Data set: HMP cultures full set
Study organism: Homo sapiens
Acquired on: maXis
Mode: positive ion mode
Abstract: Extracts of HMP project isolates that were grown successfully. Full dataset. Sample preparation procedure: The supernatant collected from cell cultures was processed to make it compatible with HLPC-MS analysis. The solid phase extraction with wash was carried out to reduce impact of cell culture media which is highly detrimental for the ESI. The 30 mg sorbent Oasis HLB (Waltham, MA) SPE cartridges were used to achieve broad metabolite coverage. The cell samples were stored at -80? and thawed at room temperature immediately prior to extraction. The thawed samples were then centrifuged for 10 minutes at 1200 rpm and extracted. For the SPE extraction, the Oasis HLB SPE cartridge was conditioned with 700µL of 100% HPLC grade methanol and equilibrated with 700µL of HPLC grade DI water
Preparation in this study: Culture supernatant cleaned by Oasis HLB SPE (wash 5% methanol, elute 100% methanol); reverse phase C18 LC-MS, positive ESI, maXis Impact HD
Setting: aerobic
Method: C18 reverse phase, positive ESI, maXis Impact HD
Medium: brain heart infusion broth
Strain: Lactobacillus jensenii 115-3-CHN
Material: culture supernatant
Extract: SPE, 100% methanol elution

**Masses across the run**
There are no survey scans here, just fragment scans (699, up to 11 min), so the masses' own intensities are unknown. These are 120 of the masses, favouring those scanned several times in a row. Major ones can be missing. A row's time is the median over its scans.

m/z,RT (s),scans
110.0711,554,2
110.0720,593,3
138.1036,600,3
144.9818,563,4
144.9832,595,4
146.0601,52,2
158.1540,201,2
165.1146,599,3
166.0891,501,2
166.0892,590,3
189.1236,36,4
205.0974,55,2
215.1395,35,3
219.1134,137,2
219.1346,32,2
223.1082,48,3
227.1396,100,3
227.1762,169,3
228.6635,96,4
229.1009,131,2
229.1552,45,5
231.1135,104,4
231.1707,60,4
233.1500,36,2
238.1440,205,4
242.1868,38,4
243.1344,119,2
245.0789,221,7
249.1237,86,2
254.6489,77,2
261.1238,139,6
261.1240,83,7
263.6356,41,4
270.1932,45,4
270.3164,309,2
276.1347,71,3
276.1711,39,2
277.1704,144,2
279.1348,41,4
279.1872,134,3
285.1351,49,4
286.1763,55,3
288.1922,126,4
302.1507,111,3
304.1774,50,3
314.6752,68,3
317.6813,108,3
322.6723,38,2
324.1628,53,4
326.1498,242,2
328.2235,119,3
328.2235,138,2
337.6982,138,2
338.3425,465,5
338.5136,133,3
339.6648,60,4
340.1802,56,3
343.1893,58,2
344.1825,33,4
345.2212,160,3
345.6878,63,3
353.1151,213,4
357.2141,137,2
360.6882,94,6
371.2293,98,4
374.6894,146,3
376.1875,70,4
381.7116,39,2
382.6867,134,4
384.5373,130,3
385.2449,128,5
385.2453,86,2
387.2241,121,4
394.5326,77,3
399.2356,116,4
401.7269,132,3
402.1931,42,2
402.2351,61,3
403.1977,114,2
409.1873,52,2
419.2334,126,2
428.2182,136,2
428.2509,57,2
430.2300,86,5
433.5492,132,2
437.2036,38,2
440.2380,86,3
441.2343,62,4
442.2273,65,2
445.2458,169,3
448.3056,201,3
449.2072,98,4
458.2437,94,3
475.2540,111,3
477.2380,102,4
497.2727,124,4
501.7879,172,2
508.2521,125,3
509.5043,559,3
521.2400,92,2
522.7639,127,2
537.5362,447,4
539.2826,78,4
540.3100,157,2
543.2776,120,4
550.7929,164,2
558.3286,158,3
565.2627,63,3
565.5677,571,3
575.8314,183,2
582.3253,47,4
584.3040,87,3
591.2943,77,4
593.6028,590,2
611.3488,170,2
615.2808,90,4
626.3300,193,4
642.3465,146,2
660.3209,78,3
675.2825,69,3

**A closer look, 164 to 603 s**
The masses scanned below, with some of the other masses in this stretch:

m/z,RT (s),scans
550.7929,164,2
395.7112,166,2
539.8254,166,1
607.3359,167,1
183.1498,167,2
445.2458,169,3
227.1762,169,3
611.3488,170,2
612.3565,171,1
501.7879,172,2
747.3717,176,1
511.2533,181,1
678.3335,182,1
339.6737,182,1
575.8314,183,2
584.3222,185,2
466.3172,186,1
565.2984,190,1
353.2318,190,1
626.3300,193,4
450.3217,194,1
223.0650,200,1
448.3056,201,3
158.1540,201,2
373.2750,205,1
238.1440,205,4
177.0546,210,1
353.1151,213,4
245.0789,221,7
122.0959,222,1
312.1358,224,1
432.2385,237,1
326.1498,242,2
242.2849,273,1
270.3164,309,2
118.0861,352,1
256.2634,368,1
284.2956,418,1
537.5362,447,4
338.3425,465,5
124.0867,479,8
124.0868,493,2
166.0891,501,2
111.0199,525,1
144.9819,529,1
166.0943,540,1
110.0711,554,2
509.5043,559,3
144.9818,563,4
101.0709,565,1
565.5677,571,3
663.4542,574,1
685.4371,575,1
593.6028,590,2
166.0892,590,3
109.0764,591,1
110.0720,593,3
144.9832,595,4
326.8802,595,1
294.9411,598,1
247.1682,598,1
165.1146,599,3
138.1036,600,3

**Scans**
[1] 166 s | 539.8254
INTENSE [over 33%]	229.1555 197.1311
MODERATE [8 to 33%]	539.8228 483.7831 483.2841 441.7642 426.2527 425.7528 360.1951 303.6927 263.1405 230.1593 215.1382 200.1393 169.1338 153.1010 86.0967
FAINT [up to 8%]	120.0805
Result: Small ions: 169.1338 C9H17N2O+, 86.0967 C5H12N+. Formula: undetermined. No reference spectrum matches.

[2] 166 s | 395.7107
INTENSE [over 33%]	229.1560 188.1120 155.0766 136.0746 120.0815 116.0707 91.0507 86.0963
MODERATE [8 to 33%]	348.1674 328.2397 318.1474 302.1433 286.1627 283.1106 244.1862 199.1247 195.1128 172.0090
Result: Small ions: 116.0707 C5H10NO2+, 86.0963 C5H12N+. Formula: undetermined. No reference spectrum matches.

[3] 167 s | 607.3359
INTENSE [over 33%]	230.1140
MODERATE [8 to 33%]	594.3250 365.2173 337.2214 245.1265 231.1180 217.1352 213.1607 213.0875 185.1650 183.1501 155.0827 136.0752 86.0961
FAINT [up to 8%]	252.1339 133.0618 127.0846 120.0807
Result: Small ions: 86.0961 C5H12N+. Formula: undetermined. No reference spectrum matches.

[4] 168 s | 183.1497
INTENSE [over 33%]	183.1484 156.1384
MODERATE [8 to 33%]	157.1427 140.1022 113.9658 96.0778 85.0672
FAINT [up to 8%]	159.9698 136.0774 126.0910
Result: C10H19N2O+; most likely C10H18N2O as [M+H]+. No structure assigned. This scan alone may not settle the call. Confidence 0.87.
Peaks: 126.0910 C7H12NO+ (C3H7N lost); 156.1384 C9H18NO+ (HCN lost); 183.1484 C10H19N2O+ precursor

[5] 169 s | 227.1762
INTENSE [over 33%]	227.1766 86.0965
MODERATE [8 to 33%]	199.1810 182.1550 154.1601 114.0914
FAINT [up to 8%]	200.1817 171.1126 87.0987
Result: [M+H]+ of C12H22N2O2; a weak lead is Cyclo(L-leucyl-leucyl), CC(C)CC1NC(=O)C(CC(C)C)NC1=O or something close to it. Confidence 0.51. Likely class: Carboxylic acids and derivatives.
Peaks: 86.0965 C5H12N+; 114.0914 C6H12NO+; 199.1810 C11H23N2O+ (CO lost); 227.1766 C12H23N2O2+ precursor

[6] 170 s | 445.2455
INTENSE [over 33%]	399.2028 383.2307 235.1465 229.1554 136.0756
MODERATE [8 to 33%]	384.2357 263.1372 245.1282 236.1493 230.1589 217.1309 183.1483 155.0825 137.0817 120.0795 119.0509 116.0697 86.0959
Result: Losses from the precursor: C2H6O to 399.2028. Small ions: 116.0697 C5H10NO2+, 86.0959 C5H12N+. Formula: undetermined. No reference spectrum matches.

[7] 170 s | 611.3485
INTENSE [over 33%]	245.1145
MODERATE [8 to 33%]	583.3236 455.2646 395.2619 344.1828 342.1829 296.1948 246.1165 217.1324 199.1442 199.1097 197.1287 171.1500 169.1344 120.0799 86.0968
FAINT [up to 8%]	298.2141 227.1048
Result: Small ions: 86.0968 C5H12N+. Formula: undetermined. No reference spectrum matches.

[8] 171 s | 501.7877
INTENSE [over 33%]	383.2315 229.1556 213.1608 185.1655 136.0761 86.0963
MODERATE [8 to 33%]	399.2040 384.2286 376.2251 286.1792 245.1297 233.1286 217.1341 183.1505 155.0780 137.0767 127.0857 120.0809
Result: Small ions: 136.0761 C8H10NO+, 86.0963 C5H12N+. Formula: undetermined. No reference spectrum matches.

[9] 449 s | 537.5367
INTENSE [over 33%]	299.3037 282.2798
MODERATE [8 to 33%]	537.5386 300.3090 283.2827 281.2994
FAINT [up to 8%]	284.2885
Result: [M+H]+ of C34H68N2O2; a weak lead is N-[2-(hexadecanoylamino)ethyl]hexadecanamide, CCCCCCCCCCCCCCCC(=O)NCCNC(=O)CCCCCCCCCCCCCCC or something close to it. Confidence 0.66. Likely class: Fatty Acyls.
Peaks: 282.2798 C18H36NO+; 299.3037 C18H39N2O+; 537.5386 C34H69N2O2+ precursor

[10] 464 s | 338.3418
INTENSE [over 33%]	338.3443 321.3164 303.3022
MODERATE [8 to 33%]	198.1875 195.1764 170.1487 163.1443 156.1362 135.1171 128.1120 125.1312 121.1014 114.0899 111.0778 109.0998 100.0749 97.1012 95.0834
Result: Losses from the precursor: H2O + NH3 to 303.3022. Candidate ion formulas, none certain: C22H44NO+, score 0.80. Top candidate: [M+H]+ of C22H43NO. Under C22H44NO+: peaks explained: 321.3164 C22H41O+, 303.3022 C22H39+, 135.1171 C10H15+, 125.1312 C9H17+, 121.1014 C9H13+, 114.0899 C6H12NO+, 109.0998 C8H13+, 100.0749 C5H10NO+, 97.1012 C7H13+. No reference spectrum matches.

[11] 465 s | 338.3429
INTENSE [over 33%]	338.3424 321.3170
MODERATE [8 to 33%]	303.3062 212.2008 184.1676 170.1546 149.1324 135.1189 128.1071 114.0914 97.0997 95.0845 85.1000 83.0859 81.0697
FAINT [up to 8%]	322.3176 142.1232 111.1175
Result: Composition C22H44NO+; not identified further.

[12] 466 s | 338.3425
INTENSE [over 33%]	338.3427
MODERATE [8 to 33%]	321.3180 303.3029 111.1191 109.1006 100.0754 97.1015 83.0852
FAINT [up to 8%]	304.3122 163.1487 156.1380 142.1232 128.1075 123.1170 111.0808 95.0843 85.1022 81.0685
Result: Composition C22H44NO+; not identified further. Confidence 1.00. Likely class: Fatty Acyls.
Peaks: 81.0685 C6H9+; 83.0852 C6H11+; 85.1022 C6H13+; 95.0843 C7H11+; 97.1015 C7H13+; 100.0754 C5H10NO+; 109.1006 C8H13+; 111.0808 C7H11O+; 123.1170 C9H15+; 128.1075 C7H14NO+; 142.1232 C8H16NO+; 156.1380 C9H18NO+; 163.1487 C12H19+; 303.3029 C22H39+ (H2O + NH3 lost); 338.3427 C22H44NO+ precursor

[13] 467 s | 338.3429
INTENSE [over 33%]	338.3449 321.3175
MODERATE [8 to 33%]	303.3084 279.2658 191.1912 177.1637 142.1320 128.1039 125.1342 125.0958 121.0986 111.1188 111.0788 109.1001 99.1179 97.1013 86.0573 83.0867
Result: Small ions: 97.1013 C7H13+. Formula: undetermined. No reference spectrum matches.

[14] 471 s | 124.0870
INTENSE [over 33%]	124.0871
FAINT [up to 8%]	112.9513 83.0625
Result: Composition C6H10N3+; not identified further. This scan alone may not settle the call.

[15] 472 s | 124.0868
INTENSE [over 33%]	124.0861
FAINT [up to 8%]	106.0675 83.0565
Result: Composition C6H10N3+; not identified further. This scan alone may not settle the call.

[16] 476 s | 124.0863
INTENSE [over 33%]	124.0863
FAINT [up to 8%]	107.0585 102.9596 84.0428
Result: Composition C6H10N3+; not identified further. This scan alone may not settle the call.

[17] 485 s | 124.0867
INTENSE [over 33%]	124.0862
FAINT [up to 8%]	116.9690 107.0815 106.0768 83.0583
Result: Ion formula probably C6H10N3+.

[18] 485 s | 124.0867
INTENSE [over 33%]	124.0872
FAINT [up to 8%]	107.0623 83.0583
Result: Ion formula probably C6H10N3+. This scan alone may not settle the call.

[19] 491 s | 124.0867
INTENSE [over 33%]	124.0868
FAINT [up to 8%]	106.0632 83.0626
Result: Composition C6H10N3+; not identified further. This scan alone may not settle the call.

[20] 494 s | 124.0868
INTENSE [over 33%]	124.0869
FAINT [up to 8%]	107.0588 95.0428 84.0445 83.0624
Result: Composition C6H10N3+; not identified further.

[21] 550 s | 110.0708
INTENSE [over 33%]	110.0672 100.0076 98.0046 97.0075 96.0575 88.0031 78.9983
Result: C5H8N3+; most likely C5H7N3 as [M+H]+. No structure assigned.

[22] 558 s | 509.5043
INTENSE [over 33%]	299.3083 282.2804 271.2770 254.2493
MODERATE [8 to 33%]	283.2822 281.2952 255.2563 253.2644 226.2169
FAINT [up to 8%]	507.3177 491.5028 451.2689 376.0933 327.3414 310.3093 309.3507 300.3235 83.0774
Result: [M+H]+ of C32H64N2O2; a weak lead is N-[2-(tetradecanoylamino)ethyl]hexadecanamide, CCCCCCCCCCCCCCCC(=O)NCCNC(=O)CCCCCCCCCCCCC or something close to it. This scan alone may not settle the call. Confidence 0.69.
Peaks: 226.2169 C14H28NO+; 253.2644 C16H33N2+; 281.2952 C18H37N2+; 282.2804 C18H36NO+; 300.3235 C19H42NO+; 309.3507 C22H45+; 310.3093 C20H40NO+

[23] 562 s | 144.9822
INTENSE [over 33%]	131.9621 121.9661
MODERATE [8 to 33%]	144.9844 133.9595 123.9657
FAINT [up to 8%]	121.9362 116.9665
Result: Reads as inorganic or metal-containing ion. Confidence 0.80.

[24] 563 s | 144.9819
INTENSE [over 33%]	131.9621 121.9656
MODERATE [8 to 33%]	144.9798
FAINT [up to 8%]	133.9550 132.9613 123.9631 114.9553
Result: Reads as inorganic or metal-containing ion. Confidence 0.80.

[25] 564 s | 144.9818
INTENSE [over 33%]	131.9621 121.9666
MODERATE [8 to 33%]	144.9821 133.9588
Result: Ion formula probably C2H7ClO3P+. This scan alone may not settle the call. Much of the strong signal is not assigned to this ion.

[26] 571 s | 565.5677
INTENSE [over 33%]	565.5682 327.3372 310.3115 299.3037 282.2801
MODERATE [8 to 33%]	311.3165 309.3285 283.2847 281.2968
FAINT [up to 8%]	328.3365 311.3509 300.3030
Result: Likely N-[2-(hexadecanoylamino)ethyl]octadecanamide, CCCCCCCCCCCCCCCCCC(=O)NCCNC(=O)CCCCCCCCCCCCCCC or a close isomer (C36H72N2O2, [M+H]+). Confidence 0.72.
Peaks: 282.2801 C18H36NO+; 299.3037 C18H39N2O+; 310.3115 C20H40NO+; 327.3372 C20H43N2O+; 565.5682 C36H73N2O2+ precursor

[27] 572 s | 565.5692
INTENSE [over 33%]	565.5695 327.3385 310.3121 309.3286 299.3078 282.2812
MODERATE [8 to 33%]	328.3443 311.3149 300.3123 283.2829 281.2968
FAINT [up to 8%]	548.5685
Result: Composition C36H73N2O2+; not identified further. This scan alone may not settle the call.

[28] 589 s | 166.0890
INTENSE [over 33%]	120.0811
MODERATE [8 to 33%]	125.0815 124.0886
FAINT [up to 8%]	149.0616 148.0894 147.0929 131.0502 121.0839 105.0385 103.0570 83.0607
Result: Ion formula probably C6H16NO2S+. This scan alone may not settle the call.

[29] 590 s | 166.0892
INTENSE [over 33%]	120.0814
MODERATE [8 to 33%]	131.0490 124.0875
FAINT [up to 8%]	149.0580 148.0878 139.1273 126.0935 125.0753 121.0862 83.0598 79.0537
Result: Ion formula probably C6H16NO2S+. This scan alone may not settle the call.

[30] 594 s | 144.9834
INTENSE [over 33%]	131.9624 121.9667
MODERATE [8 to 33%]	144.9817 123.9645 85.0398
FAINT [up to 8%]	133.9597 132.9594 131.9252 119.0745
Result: Reads as inorganic or metal-containing ion. Confidence 0.80.

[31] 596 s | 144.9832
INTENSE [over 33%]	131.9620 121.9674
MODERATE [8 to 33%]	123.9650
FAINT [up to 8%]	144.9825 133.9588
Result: Reads as inorganic or metal-containing ion. Confidence 0.80.

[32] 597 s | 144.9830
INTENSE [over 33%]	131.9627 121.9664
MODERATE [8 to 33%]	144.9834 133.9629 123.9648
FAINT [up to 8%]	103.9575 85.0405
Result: Reads as inorganic or metal-containing ion. Confidence 0.80.

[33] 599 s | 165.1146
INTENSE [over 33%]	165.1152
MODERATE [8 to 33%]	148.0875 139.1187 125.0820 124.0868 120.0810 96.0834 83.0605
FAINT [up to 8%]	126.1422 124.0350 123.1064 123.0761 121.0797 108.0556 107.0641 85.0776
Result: Losses from the precursor: NH3 to 148.0875. Candidate ion formulas, none certain: C8H13N4+, score 0.88. Under C8H13N4+: fragments: 148.0875 C8H10N3+, 125.0820 C5H9N4+, 124.0868 C6H10N3+, 108.0556 C5H6N3+, 83.0605 C4H7N2+. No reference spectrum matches.

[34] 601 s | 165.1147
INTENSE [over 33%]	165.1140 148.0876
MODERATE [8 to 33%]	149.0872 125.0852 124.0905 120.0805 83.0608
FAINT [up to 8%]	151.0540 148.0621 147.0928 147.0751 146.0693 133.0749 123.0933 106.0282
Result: Ion formula probably C8H13N4+. This scan alone may not settle the call.

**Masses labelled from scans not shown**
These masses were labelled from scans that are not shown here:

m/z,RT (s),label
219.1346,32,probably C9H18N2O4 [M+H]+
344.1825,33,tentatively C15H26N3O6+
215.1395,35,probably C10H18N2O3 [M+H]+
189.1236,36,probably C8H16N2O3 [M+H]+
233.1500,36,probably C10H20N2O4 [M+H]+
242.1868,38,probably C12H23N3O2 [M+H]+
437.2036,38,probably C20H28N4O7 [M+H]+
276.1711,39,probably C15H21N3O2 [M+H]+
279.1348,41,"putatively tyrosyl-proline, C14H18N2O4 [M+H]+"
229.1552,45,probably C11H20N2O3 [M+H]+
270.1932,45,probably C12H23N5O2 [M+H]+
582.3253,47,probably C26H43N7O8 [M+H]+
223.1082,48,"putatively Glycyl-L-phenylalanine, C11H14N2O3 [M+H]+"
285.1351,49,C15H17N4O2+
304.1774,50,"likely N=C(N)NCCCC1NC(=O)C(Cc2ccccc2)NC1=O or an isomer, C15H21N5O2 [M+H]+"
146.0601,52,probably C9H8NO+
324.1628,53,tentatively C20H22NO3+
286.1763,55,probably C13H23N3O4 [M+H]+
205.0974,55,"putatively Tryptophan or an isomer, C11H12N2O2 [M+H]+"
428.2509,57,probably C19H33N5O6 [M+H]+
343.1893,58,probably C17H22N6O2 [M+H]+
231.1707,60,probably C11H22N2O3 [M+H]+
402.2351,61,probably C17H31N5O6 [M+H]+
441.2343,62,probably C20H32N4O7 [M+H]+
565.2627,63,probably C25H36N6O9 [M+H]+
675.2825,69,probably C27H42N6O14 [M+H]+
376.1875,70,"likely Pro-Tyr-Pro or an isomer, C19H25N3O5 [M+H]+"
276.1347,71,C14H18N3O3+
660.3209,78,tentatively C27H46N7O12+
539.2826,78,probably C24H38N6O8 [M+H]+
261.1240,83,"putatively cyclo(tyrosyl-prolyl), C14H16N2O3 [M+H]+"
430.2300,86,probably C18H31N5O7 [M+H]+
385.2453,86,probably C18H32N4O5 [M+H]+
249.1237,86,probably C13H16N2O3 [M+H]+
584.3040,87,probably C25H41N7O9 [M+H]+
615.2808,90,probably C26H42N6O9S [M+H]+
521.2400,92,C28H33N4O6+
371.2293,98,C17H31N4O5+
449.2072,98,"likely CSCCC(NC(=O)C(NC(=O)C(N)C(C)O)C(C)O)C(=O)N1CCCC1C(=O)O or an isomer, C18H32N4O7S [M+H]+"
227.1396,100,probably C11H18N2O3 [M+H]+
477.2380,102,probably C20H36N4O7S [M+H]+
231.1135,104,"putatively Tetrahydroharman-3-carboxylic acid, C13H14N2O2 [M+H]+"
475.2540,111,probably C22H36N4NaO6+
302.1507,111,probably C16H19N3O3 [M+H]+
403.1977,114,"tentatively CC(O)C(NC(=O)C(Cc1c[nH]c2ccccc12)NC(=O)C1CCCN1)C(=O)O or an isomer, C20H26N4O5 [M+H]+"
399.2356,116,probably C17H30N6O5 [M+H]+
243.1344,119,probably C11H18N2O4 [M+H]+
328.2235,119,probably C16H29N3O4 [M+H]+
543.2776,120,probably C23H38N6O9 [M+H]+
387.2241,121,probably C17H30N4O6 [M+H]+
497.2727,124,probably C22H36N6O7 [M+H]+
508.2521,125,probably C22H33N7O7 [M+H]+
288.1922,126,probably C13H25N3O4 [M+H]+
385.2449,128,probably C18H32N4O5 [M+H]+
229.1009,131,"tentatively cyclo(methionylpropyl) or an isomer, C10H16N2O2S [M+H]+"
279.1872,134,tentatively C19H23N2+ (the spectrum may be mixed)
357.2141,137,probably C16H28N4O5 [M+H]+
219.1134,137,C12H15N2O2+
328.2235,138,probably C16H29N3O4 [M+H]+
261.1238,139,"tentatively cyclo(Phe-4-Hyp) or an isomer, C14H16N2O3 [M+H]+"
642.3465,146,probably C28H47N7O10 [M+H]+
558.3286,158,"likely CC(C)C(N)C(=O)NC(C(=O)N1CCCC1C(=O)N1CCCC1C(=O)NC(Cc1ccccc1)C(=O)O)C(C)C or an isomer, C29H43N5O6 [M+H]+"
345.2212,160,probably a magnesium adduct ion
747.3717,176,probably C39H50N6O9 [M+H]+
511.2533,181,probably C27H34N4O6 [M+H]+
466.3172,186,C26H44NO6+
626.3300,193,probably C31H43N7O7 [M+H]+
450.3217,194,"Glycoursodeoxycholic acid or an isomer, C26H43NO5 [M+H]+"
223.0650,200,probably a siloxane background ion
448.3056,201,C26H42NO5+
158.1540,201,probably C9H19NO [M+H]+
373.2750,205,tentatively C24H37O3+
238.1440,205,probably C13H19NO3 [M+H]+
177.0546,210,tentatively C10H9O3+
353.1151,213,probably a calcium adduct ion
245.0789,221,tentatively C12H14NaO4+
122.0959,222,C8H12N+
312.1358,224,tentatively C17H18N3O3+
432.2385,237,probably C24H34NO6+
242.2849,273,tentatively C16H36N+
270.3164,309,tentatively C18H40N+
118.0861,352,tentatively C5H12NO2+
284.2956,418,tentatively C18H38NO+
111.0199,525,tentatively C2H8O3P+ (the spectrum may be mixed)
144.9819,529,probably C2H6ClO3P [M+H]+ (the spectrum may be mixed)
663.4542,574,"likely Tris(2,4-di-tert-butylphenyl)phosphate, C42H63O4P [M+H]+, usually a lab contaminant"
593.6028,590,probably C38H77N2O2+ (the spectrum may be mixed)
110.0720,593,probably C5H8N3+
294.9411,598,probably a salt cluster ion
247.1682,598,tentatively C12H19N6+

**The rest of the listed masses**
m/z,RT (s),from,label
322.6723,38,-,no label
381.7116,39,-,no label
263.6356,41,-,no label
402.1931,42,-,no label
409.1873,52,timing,probably [2M+H]+ of the molecule that gives 205.0974 (putatively Tryptophan or an isomer)
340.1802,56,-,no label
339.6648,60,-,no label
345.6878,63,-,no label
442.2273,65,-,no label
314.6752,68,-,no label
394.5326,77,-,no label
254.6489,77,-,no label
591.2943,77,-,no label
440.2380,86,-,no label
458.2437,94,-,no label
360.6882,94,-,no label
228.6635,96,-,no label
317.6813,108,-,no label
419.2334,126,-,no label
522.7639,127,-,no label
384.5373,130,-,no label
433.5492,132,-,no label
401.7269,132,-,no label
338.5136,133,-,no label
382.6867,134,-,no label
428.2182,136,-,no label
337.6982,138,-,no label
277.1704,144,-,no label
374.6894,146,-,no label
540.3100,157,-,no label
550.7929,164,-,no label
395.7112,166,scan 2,no label
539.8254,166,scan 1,no label
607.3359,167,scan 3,no label
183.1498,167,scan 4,probably C10H18N2O [M+H]+
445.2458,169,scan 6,no label
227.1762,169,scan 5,"tentatively Cyclo(L-leucyl-leucyl) or an isomer, C12H22N2O2 [M+H]+"
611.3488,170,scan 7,no label
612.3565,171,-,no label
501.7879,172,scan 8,no label
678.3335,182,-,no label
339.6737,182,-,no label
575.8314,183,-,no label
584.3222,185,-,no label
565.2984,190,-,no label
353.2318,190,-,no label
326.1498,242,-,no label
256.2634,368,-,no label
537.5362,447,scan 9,"tentatively N-[2-(hexadecanoylamino)ethyl]hexadecanamide or an isomer, C34H68N2O2 [M+H]+, usually a lab contaminant"
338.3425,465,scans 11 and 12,probably C22H44NO+
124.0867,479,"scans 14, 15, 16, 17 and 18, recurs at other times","probably C6H10N3+ (perhaps background, or a peak's tail)"
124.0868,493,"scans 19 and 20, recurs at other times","probably C6H10N3+ (perhaps background, or a peak's tail)"
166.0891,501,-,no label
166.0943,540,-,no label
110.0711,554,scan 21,probably C5H7N3 [M+H]+
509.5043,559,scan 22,"tentatively N-[2-(tetradecanoylamino)ethyl]hexadecanamide or an isomer, C32H64N2O2 [M+H]+, usually a lab contaminant"
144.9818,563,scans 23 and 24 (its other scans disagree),probably an inorganic or metal-containing ion
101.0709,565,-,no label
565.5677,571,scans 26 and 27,"likely N-[2-(hexadecanoylamino)ethyl]octadecanamide or an isomer, C36H72N2O2 [M+H]+, usually a lab contaminant"
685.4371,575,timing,"probably [M+Na]+ of the molecule that gives 663.4542 (likely Tris(2,4-di-tert-butylphenyl)phosphate), usually a lab contaminant"
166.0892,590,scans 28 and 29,tentatively C6H16NO2S+
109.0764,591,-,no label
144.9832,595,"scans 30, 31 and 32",probably an inorganic or metal-containing ion
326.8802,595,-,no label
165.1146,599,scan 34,tentatively C8H13N4+
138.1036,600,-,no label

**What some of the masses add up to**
- At 55 s, 2 masses probably come from one molecule, putatively Tryptophan or an isomer (C11H12N2O2): 205.0974 [M+H]+ and 409.1873 [2M+H]+.
- At 574 s, 2 masses probably come from one molecule, likely Tris(2,4-di-tert-butylphenyl)phosphate (C42H63O4P), usually a lab contaminant: 663.4542 [M+H]+ and 685.4371 [M+Na]+.